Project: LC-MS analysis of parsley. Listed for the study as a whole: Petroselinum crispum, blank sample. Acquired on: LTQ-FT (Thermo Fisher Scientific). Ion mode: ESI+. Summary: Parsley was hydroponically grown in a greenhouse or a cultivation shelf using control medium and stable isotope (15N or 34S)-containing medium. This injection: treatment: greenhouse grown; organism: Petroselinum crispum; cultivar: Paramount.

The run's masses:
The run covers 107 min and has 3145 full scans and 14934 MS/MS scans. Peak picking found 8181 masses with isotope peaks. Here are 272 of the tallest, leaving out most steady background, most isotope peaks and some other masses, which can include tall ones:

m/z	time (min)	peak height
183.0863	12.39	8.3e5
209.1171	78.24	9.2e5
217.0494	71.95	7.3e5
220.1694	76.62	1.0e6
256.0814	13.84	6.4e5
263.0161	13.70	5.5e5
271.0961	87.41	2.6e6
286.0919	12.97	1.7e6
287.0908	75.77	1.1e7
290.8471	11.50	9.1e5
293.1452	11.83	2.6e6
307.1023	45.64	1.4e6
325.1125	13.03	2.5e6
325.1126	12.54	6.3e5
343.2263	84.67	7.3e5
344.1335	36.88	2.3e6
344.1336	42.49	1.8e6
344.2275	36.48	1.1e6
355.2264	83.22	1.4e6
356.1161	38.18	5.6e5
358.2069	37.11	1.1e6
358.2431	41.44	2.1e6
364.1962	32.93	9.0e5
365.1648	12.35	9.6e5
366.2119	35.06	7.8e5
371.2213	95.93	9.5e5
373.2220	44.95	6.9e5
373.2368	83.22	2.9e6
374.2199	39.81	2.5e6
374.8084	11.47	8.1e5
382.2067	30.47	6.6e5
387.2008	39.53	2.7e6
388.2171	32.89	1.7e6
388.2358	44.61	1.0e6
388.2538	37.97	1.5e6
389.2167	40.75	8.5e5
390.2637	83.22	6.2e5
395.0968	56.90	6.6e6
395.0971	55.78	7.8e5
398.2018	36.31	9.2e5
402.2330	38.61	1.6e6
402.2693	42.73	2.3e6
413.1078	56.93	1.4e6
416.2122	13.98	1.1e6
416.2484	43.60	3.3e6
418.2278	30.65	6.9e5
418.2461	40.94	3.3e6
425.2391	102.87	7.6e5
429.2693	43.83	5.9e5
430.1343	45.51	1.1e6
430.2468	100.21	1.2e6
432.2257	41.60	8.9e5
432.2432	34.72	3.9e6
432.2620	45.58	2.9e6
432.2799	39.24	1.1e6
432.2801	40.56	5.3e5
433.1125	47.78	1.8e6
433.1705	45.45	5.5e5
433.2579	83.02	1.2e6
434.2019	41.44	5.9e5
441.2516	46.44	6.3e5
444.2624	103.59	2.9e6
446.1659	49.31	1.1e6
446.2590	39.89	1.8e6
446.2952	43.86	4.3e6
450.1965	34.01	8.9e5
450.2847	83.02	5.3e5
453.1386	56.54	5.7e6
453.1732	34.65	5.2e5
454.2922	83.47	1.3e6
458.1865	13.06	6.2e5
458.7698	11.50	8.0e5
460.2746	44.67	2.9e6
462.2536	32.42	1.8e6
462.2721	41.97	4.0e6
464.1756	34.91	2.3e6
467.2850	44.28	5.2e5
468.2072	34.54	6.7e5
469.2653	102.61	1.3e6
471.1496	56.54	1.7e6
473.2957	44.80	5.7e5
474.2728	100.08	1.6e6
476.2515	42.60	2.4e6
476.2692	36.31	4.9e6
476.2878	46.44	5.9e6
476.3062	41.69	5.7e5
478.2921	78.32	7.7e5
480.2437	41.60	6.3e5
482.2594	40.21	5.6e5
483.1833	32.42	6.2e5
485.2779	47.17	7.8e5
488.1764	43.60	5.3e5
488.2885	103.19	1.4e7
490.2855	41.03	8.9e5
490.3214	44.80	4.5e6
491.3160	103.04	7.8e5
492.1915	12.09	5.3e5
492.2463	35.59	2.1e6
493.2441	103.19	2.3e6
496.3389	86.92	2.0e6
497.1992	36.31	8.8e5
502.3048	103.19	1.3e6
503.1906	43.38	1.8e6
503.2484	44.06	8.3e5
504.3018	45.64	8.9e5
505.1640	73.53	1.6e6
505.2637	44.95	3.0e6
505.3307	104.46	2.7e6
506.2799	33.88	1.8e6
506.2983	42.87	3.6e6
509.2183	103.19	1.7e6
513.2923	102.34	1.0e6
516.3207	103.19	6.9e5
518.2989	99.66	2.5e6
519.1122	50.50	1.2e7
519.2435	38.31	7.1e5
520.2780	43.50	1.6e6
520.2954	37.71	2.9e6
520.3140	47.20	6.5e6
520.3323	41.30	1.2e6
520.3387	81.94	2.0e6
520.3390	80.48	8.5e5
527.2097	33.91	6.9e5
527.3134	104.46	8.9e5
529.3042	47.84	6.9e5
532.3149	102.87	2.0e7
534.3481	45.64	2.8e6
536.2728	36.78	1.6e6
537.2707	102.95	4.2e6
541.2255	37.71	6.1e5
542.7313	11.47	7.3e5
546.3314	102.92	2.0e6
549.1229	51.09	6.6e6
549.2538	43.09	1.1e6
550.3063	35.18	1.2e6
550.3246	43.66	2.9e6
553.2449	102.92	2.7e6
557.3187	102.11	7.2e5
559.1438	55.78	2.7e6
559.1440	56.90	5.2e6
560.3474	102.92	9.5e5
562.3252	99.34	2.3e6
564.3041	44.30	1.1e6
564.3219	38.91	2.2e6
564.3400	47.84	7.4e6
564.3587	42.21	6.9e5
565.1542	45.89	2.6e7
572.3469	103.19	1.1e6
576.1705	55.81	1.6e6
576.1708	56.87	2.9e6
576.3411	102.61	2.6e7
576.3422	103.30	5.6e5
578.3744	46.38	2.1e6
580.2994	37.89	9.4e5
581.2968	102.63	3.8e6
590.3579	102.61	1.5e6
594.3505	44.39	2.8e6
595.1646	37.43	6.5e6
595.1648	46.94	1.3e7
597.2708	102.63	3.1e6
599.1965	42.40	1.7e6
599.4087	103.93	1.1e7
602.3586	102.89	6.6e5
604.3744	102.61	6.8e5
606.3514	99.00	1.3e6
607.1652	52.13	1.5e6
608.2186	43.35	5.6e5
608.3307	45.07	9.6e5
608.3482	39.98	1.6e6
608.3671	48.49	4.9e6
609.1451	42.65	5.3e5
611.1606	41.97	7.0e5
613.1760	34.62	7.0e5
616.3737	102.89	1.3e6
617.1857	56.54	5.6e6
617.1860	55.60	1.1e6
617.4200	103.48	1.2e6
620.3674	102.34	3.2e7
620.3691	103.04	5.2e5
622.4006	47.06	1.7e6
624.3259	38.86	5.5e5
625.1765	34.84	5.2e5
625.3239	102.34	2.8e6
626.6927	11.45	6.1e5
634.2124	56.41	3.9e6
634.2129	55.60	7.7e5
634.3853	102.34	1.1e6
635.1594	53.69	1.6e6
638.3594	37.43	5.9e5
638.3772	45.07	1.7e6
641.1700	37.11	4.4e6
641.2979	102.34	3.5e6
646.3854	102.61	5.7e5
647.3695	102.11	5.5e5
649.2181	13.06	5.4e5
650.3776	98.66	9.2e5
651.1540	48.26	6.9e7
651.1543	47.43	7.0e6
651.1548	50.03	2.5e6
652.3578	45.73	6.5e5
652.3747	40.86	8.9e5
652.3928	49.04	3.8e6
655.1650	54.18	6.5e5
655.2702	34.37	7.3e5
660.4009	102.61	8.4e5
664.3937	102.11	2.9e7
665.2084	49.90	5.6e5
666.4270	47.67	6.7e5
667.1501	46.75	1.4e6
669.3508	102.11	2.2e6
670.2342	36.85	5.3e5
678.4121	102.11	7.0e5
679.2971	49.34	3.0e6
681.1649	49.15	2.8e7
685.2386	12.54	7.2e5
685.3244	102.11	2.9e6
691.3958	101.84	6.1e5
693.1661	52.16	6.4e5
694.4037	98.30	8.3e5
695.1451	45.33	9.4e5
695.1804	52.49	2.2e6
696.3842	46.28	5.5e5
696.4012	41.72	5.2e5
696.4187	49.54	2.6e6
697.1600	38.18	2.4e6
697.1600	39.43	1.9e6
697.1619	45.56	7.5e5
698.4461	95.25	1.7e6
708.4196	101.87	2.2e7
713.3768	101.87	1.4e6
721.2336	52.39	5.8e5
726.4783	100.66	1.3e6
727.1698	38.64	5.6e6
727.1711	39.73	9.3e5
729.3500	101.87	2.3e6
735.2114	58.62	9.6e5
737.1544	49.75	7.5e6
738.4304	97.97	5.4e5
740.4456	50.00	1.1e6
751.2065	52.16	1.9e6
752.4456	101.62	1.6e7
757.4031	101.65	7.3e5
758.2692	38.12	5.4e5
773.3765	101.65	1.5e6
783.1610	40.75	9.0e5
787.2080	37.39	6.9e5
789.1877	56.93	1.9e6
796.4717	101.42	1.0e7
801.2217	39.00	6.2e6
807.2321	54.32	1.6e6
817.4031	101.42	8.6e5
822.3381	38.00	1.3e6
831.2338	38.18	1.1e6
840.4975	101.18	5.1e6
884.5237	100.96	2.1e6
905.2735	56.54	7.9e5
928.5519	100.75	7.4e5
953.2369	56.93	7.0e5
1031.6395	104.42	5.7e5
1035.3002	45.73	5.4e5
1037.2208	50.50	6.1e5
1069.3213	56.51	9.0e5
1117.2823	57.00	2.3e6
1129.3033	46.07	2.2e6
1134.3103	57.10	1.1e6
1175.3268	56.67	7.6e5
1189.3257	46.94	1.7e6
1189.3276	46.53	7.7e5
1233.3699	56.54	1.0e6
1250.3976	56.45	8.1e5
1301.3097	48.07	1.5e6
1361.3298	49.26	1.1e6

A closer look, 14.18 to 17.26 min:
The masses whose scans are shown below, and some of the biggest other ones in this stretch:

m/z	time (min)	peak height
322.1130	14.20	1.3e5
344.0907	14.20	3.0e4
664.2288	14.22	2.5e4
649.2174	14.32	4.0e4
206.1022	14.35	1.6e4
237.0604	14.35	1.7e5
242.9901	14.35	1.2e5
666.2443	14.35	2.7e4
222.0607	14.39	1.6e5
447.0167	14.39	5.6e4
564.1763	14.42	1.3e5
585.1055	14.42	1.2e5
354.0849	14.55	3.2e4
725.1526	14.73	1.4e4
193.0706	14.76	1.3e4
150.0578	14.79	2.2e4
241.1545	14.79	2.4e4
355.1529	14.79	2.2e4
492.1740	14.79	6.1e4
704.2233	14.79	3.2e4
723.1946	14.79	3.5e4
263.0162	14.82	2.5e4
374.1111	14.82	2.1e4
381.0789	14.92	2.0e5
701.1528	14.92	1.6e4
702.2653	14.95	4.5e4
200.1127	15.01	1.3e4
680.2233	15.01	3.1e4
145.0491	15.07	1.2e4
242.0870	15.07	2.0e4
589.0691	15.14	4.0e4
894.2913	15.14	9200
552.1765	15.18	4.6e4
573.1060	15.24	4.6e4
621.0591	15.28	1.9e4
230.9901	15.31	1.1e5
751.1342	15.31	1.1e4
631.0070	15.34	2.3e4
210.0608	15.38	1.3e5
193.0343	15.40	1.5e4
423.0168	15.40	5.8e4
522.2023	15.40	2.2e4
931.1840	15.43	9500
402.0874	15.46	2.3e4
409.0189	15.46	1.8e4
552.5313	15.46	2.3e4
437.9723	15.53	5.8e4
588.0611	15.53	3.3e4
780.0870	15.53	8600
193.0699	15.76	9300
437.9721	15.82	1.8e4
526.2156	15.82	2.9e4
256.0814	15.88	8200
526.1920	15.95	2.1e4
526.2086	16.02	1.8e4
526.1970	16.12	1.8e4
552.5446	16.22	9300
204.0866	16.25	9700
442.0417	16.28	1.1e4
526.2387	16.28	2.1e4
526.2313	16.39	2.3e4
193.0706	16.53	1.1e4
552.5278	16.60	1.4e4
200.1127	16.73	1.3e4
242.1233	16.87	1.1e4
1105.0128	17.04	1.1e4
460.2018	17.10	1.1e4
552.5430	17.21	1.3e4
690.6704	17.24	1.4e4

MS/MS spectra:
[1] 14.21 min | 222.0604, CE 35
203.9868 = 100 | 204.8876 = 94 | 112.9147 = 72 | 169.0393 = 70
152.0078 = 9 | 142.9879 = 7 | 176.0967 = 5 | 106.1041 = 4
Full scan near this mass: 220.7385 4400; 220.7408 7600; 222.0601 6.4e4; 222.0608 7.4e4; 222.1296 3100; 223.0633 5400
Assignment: Tentative composition C7H12NO7+. This scan alone may not settle the call. Some main peaks are unassigned, so the spectrum may be mixed.

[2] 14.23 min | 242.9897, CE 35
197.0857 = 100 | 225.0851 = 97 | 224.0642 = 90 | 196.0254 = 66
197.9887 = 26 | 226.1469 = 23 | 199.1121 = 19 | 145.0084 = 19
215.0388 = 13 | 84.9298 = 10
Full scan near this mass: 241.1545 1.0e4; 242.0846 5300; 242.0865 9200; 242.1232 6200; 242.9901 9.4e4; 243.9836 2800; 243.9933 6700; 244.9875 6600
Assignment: Elutes with scan 1, and together they fit one molecule, C7H8O7, as [M+NH4]+ there and [M+K]+ here. So this ion is probably C7H8KO7+.

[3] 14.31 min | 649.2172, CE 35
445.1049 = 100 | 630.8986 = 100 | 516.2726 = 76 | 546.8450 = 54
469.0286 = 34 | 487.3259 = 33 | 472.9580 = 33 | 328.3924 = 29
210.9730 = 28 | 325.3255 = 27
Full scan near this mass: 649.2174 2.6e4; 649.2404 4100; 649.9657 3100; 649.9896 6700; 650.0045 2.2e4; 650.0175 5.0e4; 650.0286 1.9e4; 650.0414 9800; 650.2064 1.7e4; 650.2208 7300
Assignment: Tentative composition C24H41O20+. Some main peaks are unassigned, so the spectrum may be mixed. The spectrum may be mixed.

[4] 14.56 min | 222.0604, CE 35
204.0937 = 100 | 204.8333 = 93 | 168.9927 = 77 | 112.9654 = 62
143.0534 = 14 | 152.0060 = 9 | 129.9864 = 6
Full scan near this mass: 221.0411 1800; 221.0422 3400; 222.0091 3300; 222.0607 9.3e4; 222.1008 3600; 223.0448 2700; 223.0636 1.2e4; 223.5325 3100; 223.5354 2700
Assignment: Tentative composition C7H12NO7+. This scan alone may not settle the call. Some main peaks are unassigned, so the spectrum may be mixed.

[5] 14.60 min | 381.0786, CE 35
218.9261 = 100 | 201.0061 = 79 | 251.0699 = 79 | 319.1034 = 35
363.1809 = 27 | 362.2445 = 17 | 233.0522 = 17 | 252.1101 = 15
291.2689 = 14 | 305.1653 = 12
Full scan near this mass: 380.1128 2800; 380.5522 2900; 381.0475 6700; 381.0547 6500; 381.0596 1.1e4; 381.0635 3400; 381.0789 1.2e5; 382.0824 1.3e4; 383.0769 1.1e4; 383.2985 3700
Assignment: Tentative composition C12H22KO11+. This ion alone may not settle the call. Some main peaks are unassigned, so the spectrum may be mixed.

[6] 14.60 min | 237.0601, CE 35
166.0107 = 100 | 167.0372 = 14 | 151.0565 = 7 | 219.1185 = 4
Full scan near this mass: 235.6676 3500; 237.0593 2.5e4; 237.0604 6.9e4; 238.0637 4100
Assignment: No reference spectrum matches. Candidate ion formulas, none certain: C9H12ClF2N2O+, score 0.72; C8H13O8+, score 0.27. Top candidate: [M+H]+ of C9H11ClF2N2O.

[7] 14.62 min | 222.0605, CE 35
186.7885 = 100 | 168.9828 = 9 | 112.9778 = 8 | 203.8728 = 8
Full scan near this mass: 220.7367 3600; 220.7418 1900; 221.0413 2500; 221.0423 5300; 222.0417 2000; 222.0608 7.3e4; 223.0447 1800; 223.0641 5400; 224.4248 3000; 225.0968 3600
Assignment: Tentative composition C7H12NO7+. This scan alone may not settle the call. Some main peaks are unassigned, so the spectrum may be mixed.

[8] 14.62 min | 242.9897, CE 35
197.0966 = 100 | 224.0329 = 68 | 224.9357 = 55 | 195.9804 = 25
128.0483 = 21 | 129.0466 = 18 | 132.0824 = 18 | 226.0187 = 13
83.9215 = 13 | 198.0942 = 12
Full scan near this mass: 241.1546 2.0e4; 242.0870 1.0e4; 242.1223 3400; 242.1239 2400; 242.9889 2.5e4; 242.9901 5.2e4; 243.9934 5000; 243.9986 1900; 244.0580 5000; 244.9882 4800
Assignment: This mass peaks at the same time as that of scan 1, and together they fit one molecule, C7H8O7, as [M+NH4]+ there and [M+K]+ here. That would make the ion C7H8KO7+.

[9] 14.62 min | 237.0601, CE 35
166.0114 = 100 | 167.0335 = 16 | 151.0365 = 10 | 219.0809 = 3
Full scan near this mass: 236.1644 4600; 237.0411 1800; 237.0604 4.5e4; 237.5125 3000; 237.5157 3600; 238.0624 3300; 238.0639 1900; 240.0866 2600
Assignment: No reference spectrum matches. Candidate ion formulas, none certain: C8H13O8+, score 0.75. Top candidate: [M+H]+ of C8H12O8.

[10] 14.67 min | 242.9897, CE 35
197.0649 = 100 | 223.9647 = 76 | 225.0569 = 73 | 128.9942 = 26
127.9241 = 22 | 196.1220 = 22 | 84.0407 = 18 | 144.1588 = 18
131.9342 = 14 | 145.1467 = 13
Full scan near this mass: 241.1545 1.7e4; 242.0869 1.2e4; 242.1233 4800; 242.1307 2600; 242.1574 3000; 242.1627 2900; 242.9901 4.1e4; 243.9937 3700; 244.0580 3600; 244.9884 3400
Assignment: This mass peaks at the same time as that of scan 1, and together they fit one molecule, C7H8O7, as [M+NH4]+ there and [M+K]+ here. The ion is then C7H8KO7+.

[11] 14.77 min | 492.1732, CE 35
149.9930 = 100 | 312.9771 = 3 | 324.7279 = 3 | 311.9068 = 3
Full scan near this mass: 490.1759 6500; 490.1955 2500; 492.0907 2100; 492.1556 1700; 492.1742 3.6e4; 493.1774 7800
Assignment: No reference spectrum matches. Candidate ion formulas, none certain: C24H27N3NaO7+, score 0.18.

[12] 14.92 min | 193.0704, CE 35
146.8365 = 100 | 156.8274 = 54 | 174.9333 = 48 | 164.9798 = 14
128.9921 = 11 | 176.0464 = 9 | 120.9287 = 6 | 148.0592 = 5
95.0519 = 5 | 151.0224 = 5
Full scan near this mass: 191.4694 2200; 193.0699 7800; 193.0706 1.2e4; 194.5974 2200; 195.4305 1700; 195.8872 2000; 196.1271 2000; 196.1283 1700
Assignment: Tentative composition C7H13O6+. This scan alone may not settle the call. Some main peaks are unassigned, so the spectrum may be mixed.

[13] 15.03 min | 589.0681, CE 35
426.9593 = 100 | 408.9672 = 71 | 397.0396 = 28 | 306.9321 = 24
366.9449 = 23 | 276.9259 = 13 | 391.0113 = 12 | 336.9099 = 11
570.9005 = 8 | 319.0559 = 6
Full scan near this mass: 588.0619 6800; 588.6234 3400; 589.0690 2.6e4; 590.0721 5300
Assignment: Likely inorganic or metal-containing ion.

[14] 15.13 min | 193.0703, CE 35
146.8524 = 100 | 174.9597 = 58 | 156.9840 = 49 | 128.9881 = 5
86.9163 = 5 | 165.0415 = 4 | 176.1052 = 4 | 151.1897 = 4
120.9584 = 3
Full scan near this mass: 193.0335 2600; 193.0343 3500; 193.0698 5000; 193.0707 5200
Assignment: Tentative composition C7H13O6+. This scan alone may not settle the call. Some main peaks are unassigned, so the spectrum may be mixed. The spectrum may be mixed.

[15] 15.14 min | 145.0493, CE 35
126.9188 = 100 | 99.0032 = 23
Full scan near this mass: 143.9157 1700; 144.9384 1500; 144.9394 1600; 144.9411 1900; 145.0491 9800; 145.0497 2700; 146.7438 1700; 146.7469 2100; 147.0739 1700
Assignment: Ion formula C6H9O4+; adduct and structure open. This scan alone may not settle the call. Some main peaks are unassigned, so the spectrum may be mixed.

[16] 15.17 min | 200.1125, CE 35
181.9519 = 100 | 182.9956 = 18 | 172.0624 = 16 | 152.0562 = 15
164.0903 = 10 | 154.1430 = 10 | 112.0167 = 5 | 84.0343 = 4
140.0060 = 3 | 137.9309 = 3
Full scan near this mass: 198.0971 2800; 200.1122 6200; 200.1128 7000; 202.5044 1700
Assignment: Tentative composition C6H18NO6+. This ion alone may not settle the call. Some main peaks are unassigned, so the spectrum may be mixed.

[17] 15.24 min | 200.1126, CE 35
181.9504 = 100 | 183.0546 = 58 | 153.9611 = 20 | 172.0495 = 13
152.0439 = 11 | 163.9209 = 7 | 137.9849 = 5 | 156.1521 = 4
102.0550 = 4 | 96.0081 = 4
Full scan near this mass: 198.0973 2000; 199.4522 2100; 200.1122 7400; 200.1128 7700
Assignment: Tentative composition C6H18NO6+. This ion alone may not settle the call. Some main peaks are unassigned, so the spectrum may be mixed. The spectrum may be mixed.

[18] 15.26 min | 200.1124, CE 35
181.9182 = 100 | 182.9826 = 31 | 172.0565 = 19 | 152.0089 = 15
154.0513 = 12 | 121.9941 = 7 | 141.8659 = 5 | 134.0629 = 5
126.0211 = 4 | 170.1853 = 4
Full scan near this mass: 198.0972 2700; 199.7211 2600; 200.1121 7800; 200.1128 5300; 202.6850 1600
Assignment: Tentative composition C6H18NO6+. This ion alone may not settle the call. Some main peaks are unassigned, so the spectrum may be mixed. The spectrum may be mixed.

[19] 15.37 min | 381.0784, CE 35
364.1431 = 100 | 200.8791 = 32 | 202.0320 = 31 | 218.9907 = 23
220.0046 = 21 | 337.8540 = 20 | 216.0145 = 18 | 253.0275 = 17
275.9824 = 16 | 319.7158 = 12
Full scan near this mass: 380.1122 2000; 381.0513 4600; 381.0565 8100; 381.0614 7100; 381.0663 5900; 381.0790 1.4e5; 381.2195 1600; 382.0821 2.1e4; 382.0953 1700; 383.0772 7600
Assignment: Tentative composition C12H22KO11+. This ion alone may not settle the call. Some main peaks are unassigned, so the spectrum may be mixed.

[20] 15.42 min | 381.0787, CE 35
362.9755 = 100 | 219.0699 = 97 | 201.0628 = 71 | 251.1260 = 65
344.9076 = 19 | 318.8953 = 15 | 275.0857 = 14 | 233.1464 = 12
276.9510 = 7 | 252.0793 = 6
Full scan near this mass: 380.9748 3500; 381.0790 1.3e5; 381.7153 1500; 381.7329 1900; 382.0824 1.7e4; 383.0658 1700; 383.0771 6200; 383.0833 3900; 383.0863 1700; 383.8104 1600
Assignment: Tentative composition C12H22KO11+. This ion alone may not settle the call. Some main peaks are unassigned, so the spectrum may be mixed.

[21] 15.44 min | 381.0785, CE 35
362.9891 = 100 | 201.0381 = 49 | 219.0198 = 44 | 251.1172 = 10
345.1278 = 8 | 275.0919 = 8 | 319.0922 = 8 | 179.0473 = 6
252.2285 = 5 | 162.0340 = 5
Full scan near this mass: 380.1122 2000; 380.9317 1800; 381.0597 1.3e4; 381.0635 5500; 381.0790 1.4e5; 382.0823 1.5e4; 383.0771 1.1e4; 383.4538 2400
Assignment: Tentative composition C12H22KO11+. This ion alone may not settle the call. Some main peaks are unassigned, so the spectrum may be mixed.

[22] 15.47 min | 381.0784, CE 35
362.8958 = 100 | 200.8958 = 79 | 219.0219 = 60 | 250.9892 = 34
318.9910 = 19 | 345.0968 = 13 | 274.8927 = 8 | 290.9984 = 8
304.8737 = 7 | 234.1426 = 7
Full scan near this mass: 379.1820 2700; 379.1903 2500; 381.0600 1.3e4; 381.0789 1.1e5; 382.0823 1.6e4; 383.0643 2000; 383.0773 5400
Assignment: Tentative composition C12H22KO11+. This ion alone may not settle the call. Some main peaks are unassigned, so the spectrum may be mixed.

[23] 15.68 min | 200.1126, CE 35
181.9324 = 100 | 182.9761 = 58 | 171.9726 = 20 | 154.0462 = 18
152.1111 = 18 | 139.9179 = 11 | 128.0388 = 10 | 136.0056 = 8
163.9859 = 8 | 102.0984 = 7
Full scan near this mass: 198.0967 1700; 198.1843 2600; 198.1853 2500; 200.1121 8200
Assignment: Tentative composition C6H18NO6+. This ion alone may not settle the call. Some main peaks are unassigned, so the spectrum may be mixed.

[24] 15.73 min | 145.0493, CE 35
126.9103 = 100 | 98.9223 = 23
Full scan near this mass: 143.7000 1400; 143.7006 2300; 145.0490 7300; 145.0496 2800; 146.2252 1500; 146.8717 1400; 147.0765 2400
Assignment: Tentative composition C6H9O4+. Some main peaks are unassigned, so the spectrum may be mixed.

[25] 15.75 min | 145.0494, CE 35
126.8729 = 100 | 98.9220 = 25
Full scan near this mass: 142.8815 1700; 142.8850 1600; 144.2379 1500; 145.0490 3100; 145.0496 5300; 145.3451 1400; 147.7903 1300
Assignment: Tentative composition C6H9O4+. Some main peaks are unassigned, so the spectrum may be mixed.

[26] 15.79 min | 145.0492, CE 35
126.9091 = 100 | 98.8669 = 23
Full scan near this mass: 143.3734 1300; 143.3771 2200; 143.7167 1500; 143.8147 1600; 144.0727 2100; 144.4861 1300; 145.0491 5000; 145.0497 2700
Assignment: Tentative composition C6H9O4+. This scan alone may not settle the call. Some main peaks are unassigned, so the spectrum may be mixed.

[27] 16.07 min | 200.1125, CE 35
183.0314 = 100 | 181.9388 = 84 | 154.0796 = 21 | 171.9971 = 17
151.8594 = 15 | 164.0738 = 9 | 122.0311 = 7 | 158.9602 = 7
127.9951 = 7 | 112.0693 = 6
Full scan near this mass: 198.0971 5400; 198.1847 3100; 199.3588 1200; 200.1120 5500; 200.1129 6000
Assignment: Tentative composition C6H18NO6+. This ion alone may not settle the call. Some main peaks are unassigned, so the spectrum may be mixed. The spectrum may be mixed.

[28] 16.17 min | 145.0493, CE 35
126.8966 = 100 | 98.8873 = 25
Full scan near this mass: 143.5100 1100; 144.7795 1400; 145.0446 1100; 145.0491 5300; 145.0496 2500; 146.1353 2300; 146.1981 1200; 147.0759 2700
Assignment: Ion formula C6H9O4+; adduct and structure open. This scan alone may not settle the call. Some main peaks are unassigned, so the spectrum may be mixed.

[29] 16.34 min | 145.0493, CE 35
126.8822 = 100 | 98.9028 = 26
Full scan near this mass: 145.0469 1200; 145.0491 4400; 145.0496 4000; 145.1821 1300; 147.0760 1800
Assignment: Ion formula C6H9O4+; adduct and structure open. This scan alone may not settle the call. Some main peaks are unassigned, so the spectrum may be mixed. The spectrum may be mixed.

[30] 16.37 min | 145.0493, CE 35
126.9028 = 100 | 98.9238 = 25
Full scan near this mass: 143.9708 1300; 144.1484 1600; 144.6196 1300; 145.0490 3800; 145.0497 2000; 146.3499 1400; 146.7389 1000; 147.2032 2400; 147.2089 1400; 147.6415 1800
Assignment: Tentative composition C6H9O4+. Some main peaks are unassigned, so the spectrum may be mixed.

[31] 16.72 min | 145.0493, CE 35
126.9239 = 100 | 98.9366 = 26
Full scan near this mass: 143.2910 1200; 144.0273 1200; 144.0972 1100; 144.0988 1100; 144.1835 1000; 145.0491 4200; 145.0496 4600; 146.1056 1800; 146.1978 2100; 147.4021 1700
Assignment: Tentative composition C6H9O4+. Some main peaks are unassigned, so the spectrum may be mixed.

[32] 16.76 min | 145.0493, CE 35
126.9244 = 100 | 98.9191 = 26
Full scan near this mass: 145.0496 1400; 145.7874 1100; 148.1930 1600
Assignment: Tentative composition C6H9O4+. Some main peaks are unassigned, so the spectrum may be mixed.

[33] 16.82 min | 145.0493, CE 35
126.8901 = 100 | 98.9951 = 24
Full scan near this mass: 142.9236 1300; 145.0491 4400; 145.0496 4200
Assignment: Tentative composition C6H9O4+. Some main peaks are unassigned, so the spectrum may be mixed.

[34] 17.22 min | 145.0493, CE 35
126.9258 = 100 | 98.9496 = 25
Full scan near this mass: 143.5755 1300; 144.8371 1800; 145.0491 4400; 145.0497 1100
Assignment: Ion formula C6H9O4+; adduct and structure open. This scan alone may not settle the call. Some main peaks are unassigned, so the spectrum may be mixed.

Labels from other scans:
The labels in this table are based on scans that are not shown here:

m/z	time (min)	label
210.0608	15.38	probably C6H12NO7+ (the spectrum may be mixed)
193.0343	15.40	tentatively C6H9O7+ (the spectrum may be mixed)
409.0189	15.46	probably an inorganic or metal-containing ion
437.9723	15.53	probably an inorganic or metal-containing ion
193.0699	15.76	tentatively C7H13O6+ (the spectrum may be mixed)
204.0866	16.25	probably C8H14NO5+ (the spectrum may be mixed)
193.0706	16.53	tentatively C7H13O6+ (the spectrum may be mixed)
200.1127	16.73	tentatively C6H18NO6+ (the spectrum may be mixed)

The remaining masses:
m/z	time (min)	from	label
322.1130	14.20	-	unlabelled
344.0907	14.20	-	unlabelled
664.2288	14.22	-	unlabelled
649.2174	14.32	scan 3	tentatively C24H41O20+ (the spectrum may be mixed)
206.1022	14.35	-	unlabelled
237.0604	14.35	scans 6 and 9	unlabelled
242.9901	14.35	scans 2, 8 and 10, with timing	probably [M+K]+ of the molecule that gives 222.0607 (tentatively C7H8O7)
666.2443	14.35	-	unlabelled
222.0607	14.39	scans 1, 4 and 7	tentatively C7H12NO7+ (the spectrum may be mixed), which with 242.9901 and 447.0167 fits [M+NH4]+ of C7H8O7
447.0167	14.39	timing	probably [2M+K]+ of the molecule that gives 222.0607 (tentatively C7H8O7)
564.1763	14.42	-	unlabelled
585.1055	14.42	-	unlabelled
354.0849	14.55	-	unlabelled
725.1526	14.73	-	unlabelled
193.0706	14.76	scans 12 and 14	tentatively C7H13O6+ (the spectrum may be mixed)
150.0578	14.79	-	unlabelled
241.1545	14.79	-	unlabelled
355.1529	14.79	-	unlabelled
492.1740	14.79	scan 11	unlabelled
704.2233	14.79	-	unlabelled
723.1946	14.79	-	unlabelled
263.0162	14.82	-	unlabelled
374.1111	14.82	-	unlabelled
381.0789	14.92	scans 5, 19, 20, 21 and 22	tentatively C12H22KO11+ (the spectrum may be mixed)
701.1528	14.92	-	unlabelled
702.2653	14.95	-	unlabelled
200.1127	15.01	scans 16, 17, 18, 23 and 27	tentatively C6H18NO6+ (the spectrum may be mixed)
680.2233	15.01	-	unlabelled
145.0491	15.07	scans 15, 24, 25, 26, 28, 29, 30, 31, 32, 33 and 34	probably C6H9O4+ (the spectrum may be mixed)
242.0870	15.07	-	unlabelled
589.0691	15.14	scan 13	probably an inorganic or metal-containing ion
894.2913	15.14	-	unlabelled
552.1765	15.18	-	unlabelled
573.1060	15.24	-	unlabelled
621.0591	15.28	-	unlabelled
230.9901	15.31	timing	probably [M+K]+ of the molecule that gives 210.0608 (C6H8O7)
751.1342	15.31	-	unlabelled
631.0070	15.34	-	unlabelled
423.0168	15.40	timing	probably [2M+K]+ of the molecule that gives 210.0608 (C6H8O7)
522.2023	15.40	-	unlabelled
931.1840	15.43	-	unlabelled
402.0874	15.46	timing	probably [2M+NH4]+ of the molecule that gives 210.0608 (C6H8O7)
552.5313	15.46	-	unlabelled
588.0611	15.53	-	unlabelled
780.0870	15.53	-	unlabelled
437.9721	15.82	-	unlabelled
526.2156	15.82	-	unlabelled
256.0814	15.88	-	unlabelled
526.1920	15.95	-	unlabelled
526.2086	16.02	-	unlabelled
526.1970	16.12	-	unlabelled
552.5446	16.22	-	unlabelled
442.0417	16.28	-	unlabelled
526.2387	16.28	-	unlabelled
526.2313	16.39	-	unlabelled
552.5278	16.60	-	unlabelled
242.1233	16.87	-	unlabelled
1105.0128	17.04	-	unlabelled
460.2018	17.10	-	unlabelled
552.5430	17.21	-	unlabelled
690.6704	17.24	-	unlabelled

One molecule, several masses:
- At 14.39 min, 3 masses probably come from one molecule, C7H8O7: 222.0607 [M+NH4]+, 242.9901 [M+K]+ and 447.0167 [2M+K]+.
- At 15.38 min, 4 masses probably come from one molecule, C6H8O7: 210.0608 [M+NH4]+, 230.9901 [M+K]+, 402.0874 [2M+NH4]+ and 423.0168 [2M+K]+.